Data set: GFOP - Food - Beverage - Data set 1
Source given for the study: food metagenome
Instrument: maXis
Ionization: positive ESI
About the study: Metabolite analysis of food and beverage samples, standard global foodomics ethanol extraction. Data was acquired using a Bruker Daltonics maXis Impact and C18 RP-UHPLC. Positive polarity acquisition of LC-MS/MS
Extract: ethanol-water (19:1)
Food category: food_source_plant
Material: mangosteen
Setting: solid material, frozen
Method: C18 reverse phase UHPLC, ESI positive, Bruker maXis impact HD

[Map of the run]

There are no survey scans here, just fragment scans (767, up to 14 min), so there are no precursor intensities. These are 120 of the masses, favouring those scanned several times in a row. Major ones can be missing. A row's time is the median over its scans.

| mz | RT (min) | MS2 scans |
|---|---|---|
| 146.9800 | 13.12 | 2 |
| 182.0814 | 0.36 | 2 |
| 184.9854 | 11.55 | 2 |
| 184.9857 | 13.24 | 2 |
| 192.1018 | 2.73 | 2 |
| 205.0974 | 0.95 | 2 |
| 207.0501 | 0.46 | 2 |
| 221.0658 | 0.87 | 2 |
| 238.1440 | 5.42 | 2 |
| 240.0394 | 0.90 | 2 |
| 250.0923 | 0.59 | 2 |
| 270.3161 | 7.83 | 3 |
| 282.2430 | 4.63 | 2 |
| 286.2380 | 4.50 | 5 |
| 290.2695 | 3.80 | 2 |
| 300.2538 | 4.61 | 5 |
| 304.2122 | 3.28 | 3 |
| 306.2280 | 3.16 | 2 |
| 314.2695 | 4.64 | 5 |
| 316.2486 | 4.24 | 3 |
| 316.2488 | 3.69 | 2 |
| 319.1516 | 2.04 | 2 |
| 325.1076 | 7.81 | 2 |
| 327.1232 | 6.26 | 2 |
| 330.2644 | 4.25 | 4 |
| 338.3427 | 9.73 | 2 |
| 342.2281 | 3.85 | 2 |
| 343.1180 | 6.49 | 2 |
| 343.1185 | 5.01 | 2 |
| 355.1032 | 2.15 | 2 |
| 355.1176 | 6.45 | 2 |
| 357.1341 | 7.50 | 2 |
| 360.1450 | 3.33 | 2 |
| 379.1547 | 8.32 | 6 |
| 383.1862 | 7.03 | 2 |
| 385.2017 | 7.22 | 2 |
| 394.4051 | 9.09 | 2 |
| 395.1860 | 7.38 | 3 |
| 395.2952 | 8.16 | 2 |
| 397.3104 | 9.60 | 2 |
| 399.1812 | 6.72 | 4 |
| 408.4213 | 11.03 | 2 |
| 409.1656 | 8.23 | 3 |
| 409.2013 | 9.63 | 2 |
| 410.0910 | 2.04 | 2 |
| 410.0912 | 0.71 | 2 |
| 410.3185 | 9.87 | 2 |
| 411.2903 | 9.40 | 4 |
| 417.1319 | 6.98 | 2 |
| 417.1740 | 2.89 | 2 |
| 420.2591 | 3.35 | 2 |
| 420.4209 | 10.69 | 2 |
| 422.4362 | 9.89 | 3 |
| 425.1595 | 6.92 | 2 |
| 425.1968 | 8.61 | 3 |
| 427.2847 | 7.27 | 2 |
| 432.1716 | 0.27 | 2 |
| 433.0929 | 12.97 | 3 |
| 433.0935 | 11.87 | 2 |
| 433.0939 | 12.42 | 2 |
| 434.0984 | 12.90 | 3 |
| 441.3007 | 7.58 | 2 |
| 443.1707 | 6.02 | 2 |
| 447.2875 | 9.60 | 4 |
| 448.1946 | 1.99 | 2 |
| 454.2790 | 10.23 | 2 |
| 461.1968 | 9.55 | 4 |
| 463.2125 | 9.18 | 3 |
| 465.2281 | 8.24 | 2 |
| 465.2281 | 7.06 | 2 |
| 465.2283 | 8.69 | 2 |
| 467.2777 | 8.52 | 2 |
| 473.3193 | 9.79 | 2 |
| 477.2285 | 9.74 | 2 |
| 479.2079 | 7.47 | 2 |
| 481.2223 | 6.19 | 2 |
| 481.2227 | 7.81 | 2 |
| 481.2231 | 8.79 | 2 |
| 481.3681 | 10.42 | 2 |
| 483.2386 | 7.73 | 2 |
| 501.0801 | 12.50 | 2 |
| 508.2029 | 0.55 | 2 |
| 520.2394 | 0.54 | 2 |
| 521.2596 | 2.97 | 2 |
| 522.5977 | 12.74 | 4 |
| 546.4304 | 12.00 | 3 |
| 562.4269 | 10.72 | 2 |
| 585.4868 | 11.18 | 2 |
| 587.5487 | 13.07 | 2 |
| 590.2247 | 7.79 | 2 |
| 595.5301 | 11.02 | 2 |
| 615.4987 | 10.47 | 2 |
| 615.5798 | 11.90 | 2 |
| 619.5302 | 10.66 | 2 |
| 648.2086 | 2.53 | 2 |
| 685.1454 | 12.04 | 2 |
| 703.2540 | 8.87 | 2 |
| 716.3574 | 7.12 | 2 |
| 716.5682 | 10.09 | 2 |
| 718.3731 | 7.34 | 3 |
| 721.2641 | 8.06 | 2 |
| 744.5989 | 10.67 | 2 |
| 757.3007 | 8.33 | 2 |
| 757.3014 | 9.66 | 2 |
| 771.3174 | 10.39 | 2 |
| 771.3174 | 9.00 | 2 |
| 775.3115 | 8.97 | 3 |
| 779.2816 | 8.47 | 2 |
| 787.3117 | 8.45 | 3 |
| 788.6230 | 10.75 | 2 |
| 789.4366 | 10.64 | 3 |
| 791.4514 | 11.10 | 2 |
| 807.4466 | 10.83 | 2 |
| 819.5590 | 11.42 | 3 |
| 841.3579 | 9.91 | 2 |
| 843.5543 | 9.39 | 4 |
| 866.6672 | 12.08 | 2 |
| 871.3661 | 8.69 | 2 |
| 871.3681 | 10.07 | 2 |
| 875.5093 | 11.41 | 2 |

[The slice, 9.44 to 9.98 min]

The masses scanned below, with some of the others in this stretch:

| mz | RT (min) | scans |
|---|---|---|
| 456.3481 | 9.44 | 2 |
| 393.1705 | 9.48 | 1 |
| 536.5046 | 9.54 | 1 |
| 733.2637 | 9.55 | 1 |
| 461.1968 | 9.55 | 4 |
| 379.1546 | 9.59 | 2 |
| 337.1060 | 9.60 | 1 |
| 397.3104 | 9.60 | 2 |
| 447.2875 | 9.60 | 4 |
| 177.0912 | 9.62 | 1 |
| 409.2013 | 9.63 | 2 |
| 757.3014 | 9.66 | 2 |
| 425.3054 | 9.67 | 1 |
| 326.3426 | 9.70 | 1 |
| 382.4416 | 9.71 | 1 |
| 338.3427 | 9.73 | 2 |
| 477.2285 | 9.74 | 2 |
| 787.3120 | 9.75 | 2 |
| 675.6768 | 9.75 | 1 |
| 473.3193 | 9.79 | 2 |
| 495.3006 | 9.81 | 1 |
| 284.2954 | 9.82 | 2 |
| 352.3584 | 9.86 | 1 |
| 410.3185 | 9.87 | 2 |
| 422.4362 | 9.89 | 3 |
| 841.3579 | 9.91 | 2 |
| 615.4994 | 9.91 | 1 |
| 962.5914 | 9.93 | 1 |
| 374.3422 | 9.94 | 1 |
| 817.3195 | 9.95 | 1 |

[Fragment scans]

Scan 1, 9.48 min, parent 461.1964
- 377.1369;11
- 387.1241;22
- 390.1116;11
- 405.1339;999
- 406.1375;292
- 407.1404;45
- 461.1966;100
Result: Best ion formula, uncertain: C28H29O6+.
Peak assignments:
405.1339 C24H21O6+
461.1966 C28H29O6+ precursor

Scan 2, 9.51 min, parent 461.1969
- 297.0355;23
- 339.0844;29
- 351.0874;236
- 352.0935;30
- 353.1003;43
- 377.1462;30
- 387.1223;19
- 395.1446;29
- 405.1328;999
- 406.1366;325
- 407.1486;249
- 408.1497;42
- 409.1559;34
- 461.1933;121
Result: Best ion formula, uncertain: C28H29O6+.
Peak assignments:
351.0874 C20H15O6+
405.1328 C24H21O6+
407.1486 C24H23O6+
461.1933 C28H29O6+ precursor

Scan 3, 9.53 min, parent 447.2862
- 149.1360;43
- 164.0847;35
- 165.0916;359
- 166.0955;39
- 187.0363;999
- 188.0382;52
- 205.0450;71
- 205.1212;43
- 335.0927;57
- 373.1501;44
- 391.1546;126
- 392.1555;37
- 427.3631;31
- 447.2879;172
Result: Likely formula C28H40O3 ([M+Na]+, ion C28H40NaO3+). This scan alone may not settle the call.
Peak assignments:
165.0916 C10H13O2+
187.0363 C9H8NaO3+
447.2879 C28H40NaO3+ precursor

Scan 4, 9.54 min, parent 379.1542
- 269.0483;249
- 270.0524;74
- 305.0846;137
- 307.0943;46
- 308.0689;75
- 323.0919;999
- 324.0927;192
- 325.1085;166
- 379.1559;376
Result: Likely formula C23H22O5 ([M+H]+, ion C23H23O5+).
Peak assignments:
323.0919 C19H15O5+
379.1559 C23H23O5+ precursor

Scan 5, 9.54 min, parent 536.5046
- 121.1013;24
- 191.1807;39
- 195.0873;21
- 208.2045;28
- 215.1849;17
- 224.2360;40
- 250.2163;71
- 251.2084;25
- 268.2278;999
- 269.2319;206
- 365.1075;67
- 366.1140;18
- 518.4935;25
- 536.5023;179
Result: Best ion formula, uncertain: C34H66NO3+.
Peak assignments:
250.2163 C16H28NO+
268.2278 C16H30NO2+
536.5023 C34H66NO3+ precursor

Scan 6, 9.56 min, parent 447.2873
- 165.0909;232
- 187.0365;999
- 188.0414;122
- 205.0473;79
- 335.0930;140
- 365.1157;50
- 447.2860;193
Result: Likely formula C28H40O3 ([M+Na]+, ion C28H40NaO3+).
Peak assignments:
165.0909 C10H13O2+
187.0365 C9H8NaO3+
447.2860 C28H40NaO3+ precursor

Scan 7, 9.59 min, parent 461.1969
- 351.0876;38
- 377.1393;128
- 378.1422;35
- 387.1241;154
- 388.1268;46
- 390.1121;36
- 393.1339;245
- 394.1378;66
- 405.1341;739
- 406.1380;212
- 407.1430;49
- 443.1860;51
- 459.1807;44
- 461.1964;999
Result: Best ion formula, uncertain: C28H29O6+.
Peak assignments:
351.0876 C20H15O6+
377.1393 C23H21O5+
387.1241 C24H19O5+
393.1339 C23H21O6+
405.1341 C24H21O6+
443.1860 C28H27O5+
461.1964 C28H29O6+ precursor

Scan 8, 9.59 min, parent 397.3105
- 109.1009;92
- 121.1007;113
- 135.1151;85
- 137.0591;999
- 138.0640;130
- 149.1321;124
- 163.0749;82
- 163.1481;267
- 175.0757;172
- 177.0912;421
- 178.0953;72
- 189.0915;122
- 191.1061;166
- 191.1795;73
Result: [M+H]+ of C27H40O2; probably delta-Tocotrienol, CC(C)=CCCC(C)=CCCC(C)=CCCC1(C)CCc2cc(O)cc(C)c2O1 or a near isomer. Class: Prenol lipids.
Peak assignments:
109.1009 C8H13+
121.1007 C9H13+
137.0591 C8H9O2+
149.1321 C11H17+
163.0749 C10H11O2+
163.1481 C12H19+
175.0757 C11H11O2+
177.0912 C11H13O2+
189.0915 C12H13O2+
191.1061 C12H15O2+
191.1795 C14H23+
Structure candidates for C27H40O2 [M+H]+, most likely first:
0.14 delta-Tocotrienol, CC(C)=CCCC(C)=CCCC(C)=CCCC1(C)CCc2cc(O)cc(C)c2O1
0.86 other

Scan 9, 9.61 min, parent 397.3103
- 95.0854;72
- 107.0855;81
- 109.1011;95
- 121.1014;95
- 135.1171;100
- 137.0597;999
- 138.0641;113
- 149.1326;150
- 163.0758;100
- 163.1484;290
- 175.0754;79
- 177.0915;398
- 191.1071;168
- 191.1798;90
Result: [M+H]+ of C27H40O2; probably delta-Tocotrienol, CC(C)=CCCC(C)=CCCC(C)=CCCC1(C)CCc2cc(O)cc(C)c2O1 or a near isomer. Class: Prenol lipids.
Peak assignments:
95.0854 C7H11+
107.0855 C8H11+
109.1011 C8H13+
121.1014 C9H13+
135.1171 C10H15+
137.0597 C8H9O2+
149.1326 C11H17+
163.0758 C10H11O2+
163.1484 C12H19+
175.0754 C11H11O2+
177.0915 C11H13O2+
191.1071 C12H15O2+
191.1798 C14H23+
Structure candidates for C27H40O2 [M+H]+, most likely first:
0.15 delta-Tocotrienol, CC(C)=CCCC(C)=CCCC(C)=CCCC1(C)CCc2cc(O)cc(C)c2O1
0.85 other

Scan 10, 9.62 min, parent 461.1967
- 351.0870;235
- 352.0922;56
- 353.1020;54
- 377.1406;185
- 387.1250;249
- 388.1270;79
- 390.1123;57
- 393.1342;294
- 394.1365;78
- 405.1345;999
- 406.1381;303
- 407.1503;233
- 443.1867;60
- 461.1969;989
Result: Best ion formula, uncertain: C28H29O6+.
Peak assignments:
351.0870 C20H15O6+
353.1020 C20H17O6+
393.1342 C23H21O6+
405.1345 C24H21O6+
407.1503 C24H23O6+
443.1867 C28H27O5+
461.1969 C28H29O6+ precursor

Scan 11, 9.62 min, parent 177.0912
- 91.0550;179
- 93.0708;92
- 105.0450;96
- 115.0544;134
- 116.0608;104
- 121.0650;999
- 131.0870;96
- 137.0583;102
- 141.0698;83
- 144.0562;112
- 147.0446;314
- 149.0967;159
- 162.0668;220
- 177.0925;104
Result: Likely formula C11H12O2 ([M+H]+, ion C11H13O2+).
Peak assignments:
91.0550 C7H7+
93.0708 C7H9+
115.0544 C9H7+
121.0650 C8H9O+
141.0698 C11H9+
144.0562 C10H8O+•
147.0446 C9H7O2+
149.0967 C10H13O+
162.0668 C10H10O2+•
177.0925 C11H13O2+ precursor

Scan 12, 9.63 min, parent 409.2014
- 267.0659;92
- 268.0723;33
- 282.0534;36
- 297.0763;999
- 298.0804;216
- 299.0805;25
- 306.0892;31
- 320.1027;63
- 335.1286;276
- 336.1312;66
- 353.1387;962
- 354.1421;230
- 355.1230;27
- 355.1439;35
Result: Likely formula C25H28O5 ([M+H]+, ion C25H29O5+).
Peak assignments:
267.0659 C16H11O4+
297.0763 C17H13O5+
335.1286 C21H19O4+
353.1387 C21H21O5+

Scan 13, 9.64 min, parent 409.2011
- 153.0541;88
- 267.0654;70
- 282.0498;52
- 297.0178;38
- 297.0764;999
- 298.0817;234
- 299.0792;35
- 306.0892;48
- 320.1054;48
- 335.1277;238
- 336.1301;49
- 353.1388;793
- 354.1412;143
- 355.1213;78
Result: Likely formula C25H28O5 ([M+H]+, ion C25H29O5+).
Peak assignments:
153.0541 C8H9O3+
267.0654 C16H11O4+
297.0764 C17H13O5+
335.1277 C21H19O4+
353.1388 C21H21O5+

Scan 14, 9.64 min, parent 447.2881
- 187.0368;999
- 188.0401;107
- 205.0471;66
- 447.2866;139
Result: Likely formula C28H40O3 ([M+Na]+, ion C28H40NaO3+).
Peak assignments:
187.0368 C9H8NaO3+
447.2866 C28H40NaO3+ precursor

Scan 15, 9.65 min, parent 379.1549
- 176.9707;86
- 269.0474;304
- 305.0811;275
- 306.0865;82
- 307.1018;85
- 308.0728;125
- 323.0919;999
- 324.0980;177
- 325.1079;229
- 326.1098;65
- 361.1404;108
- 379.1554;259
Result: Likely formula C23H22O5 ([M+H]+, ion C23H23O5+). Class: Benzopyrans.
Peak assignments:
305.0811 C19H13O4+
323.0919 C19H15O5+
325.1079 C19H17O5+
379.1554 C23H23O5+ precursor

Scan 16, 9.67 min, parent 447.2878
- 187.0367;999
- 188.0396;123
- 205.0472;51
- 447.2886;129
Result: Likely formula C28H40O3 ([M+Na]+, ion C28H40NaO3+).
Peak assignments:
187.0367 C9H8NaO3+
447.2886 C28H40NaO3+ precursor

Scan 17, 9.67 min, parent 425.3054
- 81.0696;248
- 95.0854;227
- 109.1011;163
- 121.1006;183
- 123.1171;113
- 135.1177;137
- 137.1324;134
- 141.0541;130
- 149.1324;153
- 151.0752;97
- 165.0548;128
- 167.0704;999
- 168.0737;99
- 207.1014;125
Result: Appears at about the same time as scan 3, and the two masses fit one molecule, C28H40O3, as [M+Na]+ there and [M+H]+ here. That would make the ion C28H41O3+.
Peak assignments:
81.0696 C6H9+
95.0854 C7H11+
109.1011 C8H13+
121.1006 C9H13+
123.1171 C9H15+
135.1177 C10H15+
137.1324 C10H17+
141.0541 C7H9O3+
149.1324 C11H17+
151.0752 C9H11O2+
165.0548 C9H9O3+
167.0704 C9H11O3+
207.1014 C12H15O3+
Structure candidates for C28H40O3 [M+H]+, most likely first:
0.26 COC1=CC(=O)C(C)=C(CC=C(C)CCC=C(C)CCC=C(C)CCC=C(C)C)C1=O
0.74 other

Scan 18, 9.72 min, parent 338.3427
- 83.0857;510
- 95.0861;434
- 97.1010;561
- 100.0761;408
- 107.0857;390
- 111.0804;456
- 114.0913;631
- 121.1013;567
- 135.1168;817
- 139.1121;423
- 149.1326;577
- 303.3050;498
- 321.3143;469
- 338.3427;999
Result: Lipid FA 22:1 amide (C22H43NO, [M+H]+), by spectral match.
Peak assignments:
83.0857 C6H11+
95.0861 C7H11+
97.1010 C7H13+
100.0761 C5H10NO+
107.0857 C8H11+
111.0804 C7H11O+
114.0913 C6H12NO+
121.1013 C9H13+
135.1168 C10H15+
139.1121 C9H15O+
149.1326 C11H17+
303.3050 C22H39+
321.3143 C22H41O+
338.3427 C22H44NO+ precursor

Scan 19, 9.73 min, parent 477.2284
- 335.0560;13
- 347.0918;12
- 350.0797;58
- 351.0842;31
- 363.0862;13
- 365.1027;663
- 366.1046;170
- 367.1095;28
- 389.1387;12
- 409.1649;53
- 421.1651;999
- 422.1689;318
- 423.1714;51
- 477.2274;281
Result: Likely formula C29H32O6 ([M+H]+, ion C29H33O6+). Class: Benzopyrans.
Peak assignments:
365.1027 C21H17O6+
409.1649 C24H25O6+
421.1651 C25H25O6+
477.2274 C29H33O6+ precursor

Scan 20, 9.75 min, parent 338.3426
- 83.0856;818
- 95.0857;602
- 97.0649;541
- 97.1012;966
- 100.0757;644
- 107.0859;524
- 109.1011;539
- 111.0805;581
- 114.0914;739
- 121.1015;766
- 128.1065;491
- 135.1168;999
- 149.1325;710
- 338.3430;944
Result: The ion is C22H44NO+. Class: Fatty Acyls.
Peak assignments:
83.0856 C6H11+
95.0857 C7H11+
97.0649 C6H9O+
97.1012 C7H13+
100.0757 C5H10NO+
107.0859 C8H11+
109.1011 C8H13+
111.0805 C7H11O+
114.0914 C6H12NO+
121.1015 C9H13+
128.1065 C7H14NO+
135.1168 C10H15+
149.1325 C11H17+
338.3430 C22H44NO+ precursor

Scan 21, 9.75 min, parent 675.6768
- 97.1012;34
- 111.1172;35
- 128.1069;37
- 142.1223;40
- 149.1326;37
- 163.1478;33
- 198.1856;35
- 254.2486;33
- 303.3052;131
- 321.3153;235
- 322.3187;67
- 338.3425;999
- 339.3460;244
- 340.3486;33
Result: Appears at about the same time as scan 18, and the two masses fit one molecule, C22H43NO, as [M+H]+ there and [2M+H]+ here. The ion is then C44H87N2O2+.
Peak assignments:
303.3052 C22H39+
321.3153 C22H41O+
338.3425 C22H44NO+

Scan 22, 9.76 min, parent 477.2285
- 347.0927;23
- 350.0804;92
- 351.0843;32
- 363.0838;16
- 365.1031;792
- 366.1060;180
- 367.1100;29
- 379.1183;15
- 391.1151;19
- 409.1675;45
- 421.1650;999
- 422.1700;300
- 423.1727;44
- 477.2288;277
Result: Likely formula C29H32O6 ([M+H]+, ion C29H33O6+). Class: Benzopyrans.
Peak assignments:
365.1031 C21H17O6+
421.1650 C25H25O6+
477.2288 C29H33O6+ precursor

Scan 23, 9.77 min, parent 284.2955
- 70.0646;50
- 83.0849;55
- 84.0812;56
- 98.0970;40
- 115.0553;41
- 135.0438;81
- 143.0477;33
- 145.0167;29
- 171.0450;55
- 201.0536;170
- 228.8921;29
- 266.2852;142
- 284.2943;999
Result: Likely formula C18H37NO ([M+H]+, ion C18H38NO+).

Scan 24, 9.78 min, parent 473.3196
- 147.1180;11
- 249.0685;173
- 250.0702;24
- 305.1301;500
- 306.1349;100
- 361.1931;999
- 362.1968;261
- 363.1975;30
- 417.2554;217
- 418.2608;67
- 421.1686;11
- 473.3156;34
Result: Likely formula C29H45O3P ([M+H]+, ion C29H46O3P+). Class: Benzene and substituted derivatives.
Peak assignments:
249.0685 C13H14O3P+
305.1301 C17H22O3P+
361.1931 C21H30O3P+
417.2554 C25H38O3P+
473.3156 C29H46O3P+ precursor
Structure candidates for C29H45O3P [M+H]+, most likely first:
0.25 CC(C)(C)c1ccc(OP(C)(=O)Oc2ccc(C(C)(C)C)cc2C(C)(C)C)c(C(C)(C)C)c1
0.14 bis(2,4-ditert-butylphenyl) methyl phosphite, COP(Oc1ccc(C(C)(C)C)cc1C(C)(C)C)Oc1ccc(C(C)(C)C)cc1C(C)(C)C
0.11 Cc1cc(C(C)(C)C)c(OP(O)Oc2ccc(C(C)(C)C)cc2C(C)(C)C)c(C(C)(C)C)c1
0.50 other

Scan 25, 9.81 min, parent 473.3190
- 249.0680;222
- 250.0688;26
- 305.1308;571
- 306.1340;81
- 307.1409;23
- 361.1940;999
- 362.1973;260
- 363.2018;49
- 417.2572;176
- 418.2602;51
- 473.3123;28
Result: Likely formula C29H45O3P ([M+H]+, ion C29H46O3P+). Class: Benzene and substituted derivatives.
Peak assignments:
249.0680 C13H14O3P+
305.1308 C17H22O3P+
361.1940 C21H30O3P+
473.3123 C29H46O3P+ precursor
Structure candidates for C29H45O3P [M+H]+, most likely first:
0.25 CC(C)(C)c1ccc(OP(C)(=O)Oc2ccc(C(C)(C)C)cc2C(C)(C)C)c(C(C)(C)C)c1
0.14 bis(2,4-ditert-butylphenyl) methyl phosphite, COP(Oc1ccc(C(C)(C)C)cc1C(C)(C)C)Oc1ccc(C(C)(C)C)cc1C(C)(C)C
0.11 Cc1cc(C(C)(C)C)c(OP(O)Oc2ccc(C(C)(C)C)cc2C(C)(C)C)c(C(C)(C)C)c1
0.50 other

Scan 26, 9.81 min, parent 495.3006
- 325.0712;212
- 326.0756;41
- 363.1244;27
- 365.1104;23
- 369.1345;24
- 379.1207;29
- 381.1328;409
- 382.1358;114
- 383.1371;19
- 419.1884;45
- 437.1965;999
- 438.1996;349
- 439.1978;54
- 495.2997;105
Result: Elutes with scan 24, and the two masses fit one molecule, C29H45O3P, as [M+H]+ there and [M+Na]+ here. From this scan alone: Best ion formula, uncertain: C33H39N2O2+. This scan alone may not settle the call. Much of the strong signal is not assigned to this ion.

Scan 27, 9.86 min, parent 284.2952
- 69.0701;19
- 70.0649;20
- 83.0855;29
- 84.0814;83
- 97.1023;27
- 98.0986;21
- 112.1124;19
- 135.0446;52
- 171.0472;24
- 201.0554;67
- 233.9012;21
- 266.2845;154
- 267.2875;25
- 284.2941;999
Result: Likely formula C18H37NO ([M+H]+, ion C18H38NO+).
Peak assignments:
69.0701 C5H9+
70.0649 C4H8N+
83.0855 C6H11+
84.0814 C5H10N+
112.1124 C7H14N+
266.2845 C18H36N+
284.2941 C18H38NO+ precursor

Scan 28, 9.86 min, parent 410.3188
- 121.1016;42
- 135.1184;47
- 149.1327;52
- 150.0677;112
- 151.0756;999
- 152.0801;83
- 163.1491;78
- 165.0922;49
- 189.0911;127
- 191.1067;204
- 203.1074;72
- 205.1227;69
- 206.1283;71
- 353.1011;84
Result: Low-mass fragments fit 151.0756 C9H11O2+, 149.1327 C11H17+. Formula candidates: C24H45NO2P+, score 0.13.

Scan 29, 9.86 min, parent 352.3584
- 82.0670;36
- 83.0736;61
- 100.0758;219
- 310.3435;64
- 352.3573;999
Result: Best ion formula, uncertain: C23H46NO+.
Peak assignments:
100.0758 C5H10NO+
352.3573 C23H46NO+ precursor

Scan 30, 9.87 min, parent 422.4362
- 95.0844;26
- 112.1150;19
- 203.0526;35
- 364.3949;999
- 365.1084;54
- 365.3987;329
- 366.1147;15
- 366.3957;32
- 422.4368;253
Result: Best ion formula, uncertain: C28H56NO+.
Peak assignments:
364.3949 C25H50N+
422.4368 C28H56NO+ precursor

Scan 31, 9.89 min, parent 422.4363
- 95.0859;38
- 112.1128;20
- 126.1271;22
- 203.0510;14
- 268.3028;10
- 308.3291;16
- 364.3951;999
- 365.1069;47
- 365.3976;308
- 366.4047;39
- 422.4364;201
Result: Best ion formula, uncertain: C28H56NO+.
Peak assignments:
364.3951 C25H50N+
422.4364 C28H56NO+ precursor

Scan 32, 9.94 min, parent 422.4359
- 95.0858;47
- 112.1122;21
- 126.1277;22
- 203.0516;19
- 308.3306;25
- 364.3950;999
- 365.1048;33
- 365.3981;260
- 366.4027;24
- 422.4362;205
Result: Best ion formula, uncertain: C28H56NO+.
Peak assignments:
95.0858 C7H11+
364.3950 C25H50N+
422.4362 C28H56NO+ precursor

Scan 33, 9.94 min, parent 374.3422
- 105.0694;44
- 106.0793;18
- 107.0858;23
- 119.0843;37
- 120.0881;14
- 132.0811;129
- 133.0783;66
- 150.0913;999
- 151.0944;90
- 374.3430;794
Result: Best ion formula, uncertain: C25H44NO+.
Peak assignments:
105.0694 C8H9+
132.0811 C9H10N+
150.0913 C9H12NO+
374.3430 C25H44NO+ precursor

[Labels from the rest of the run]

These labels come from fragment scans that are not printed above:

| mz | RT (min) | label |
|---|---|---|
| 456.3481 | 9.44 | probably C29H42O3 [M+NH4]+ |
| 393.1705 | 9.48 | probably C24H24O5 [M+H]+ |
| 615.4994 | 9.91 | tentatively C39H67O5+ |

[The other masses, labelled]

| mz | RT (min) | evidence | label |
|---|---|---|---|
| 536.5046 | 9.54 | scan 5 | tentatively C34H66NO3+ |
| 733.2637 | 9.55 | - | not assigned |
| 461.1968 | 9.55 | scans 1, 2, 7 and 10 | tentatively C28H29O6+ |
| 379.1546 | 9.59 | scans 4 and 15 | probably C23H22O5 [M+H]+ |
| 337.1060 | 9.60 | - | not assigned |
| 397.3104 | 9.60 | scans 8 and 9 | likely delta-Tocotrienol or an isomer, C27H40O2 [M+H]+ |
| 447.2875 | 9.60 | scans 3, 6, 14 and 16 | probably C28H40O3 [M+Na]+ |
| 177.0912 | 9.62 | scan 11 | probably C11H12O2 [M+H]+ |
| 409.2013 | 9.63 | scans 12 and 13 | probably C25H28O5 [M+H]+ |
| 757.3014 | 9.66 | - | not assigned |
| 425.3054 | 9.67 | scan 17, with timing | probably [M+H]+ of the molecule that gives 447.2875 (C28H40O3) |
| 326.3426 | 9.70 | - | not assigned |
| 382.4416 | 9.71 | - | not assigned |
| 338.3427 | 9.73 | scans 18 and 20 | putatively FA 22:1 amide, C22H43NO [M+H]+, usually a lab contaminant |
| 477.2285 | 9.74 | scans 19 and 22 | probably C29H32O6 [M+H]+ |
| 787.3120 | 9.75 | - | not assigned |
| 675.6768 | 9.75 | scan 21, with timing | probably [2M+H]+ of the molecule that gives 338.3427 (putatively FA 22:1 amide), usually a lab contaminant |
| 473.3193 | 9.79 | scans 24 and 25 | probably C29H45O3P [M+H]+ |
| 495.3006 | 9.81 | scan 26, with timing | tentatively C33H39N2O2+ (the spectrum may be mixed), though it may just be [M+Na]+ of the molecule that gives 473.3193 (C29H45O3P) |
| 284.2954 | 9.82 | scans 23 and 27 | probably C18H37NO [M+H]+ |
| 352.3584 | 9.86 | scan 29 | tentatively C23H46NO+ |
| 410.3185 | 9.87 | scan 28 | not assigned |
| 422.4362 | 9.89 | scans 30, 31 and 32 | tentatively C28H56NO+ |
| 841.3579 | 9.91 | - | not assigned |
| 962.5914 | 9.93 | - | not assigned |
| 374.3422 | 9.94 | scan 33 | tentatively C25H44NO+ |
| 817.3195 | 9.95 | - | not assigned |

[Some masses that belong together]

- At 9.60 min, 2 masses probably come from one molecule, C28H40O3: 447.2875 [M+Na]+ and 425.3054 [M+H]+.
- At 9.73 min, 2 masses probably come from one molecule, putatively FA 22:1 amide (C22H43NO), usually a lab contaminant: 338.3427 [M+H]+ and 675.6768 [2M+H]+.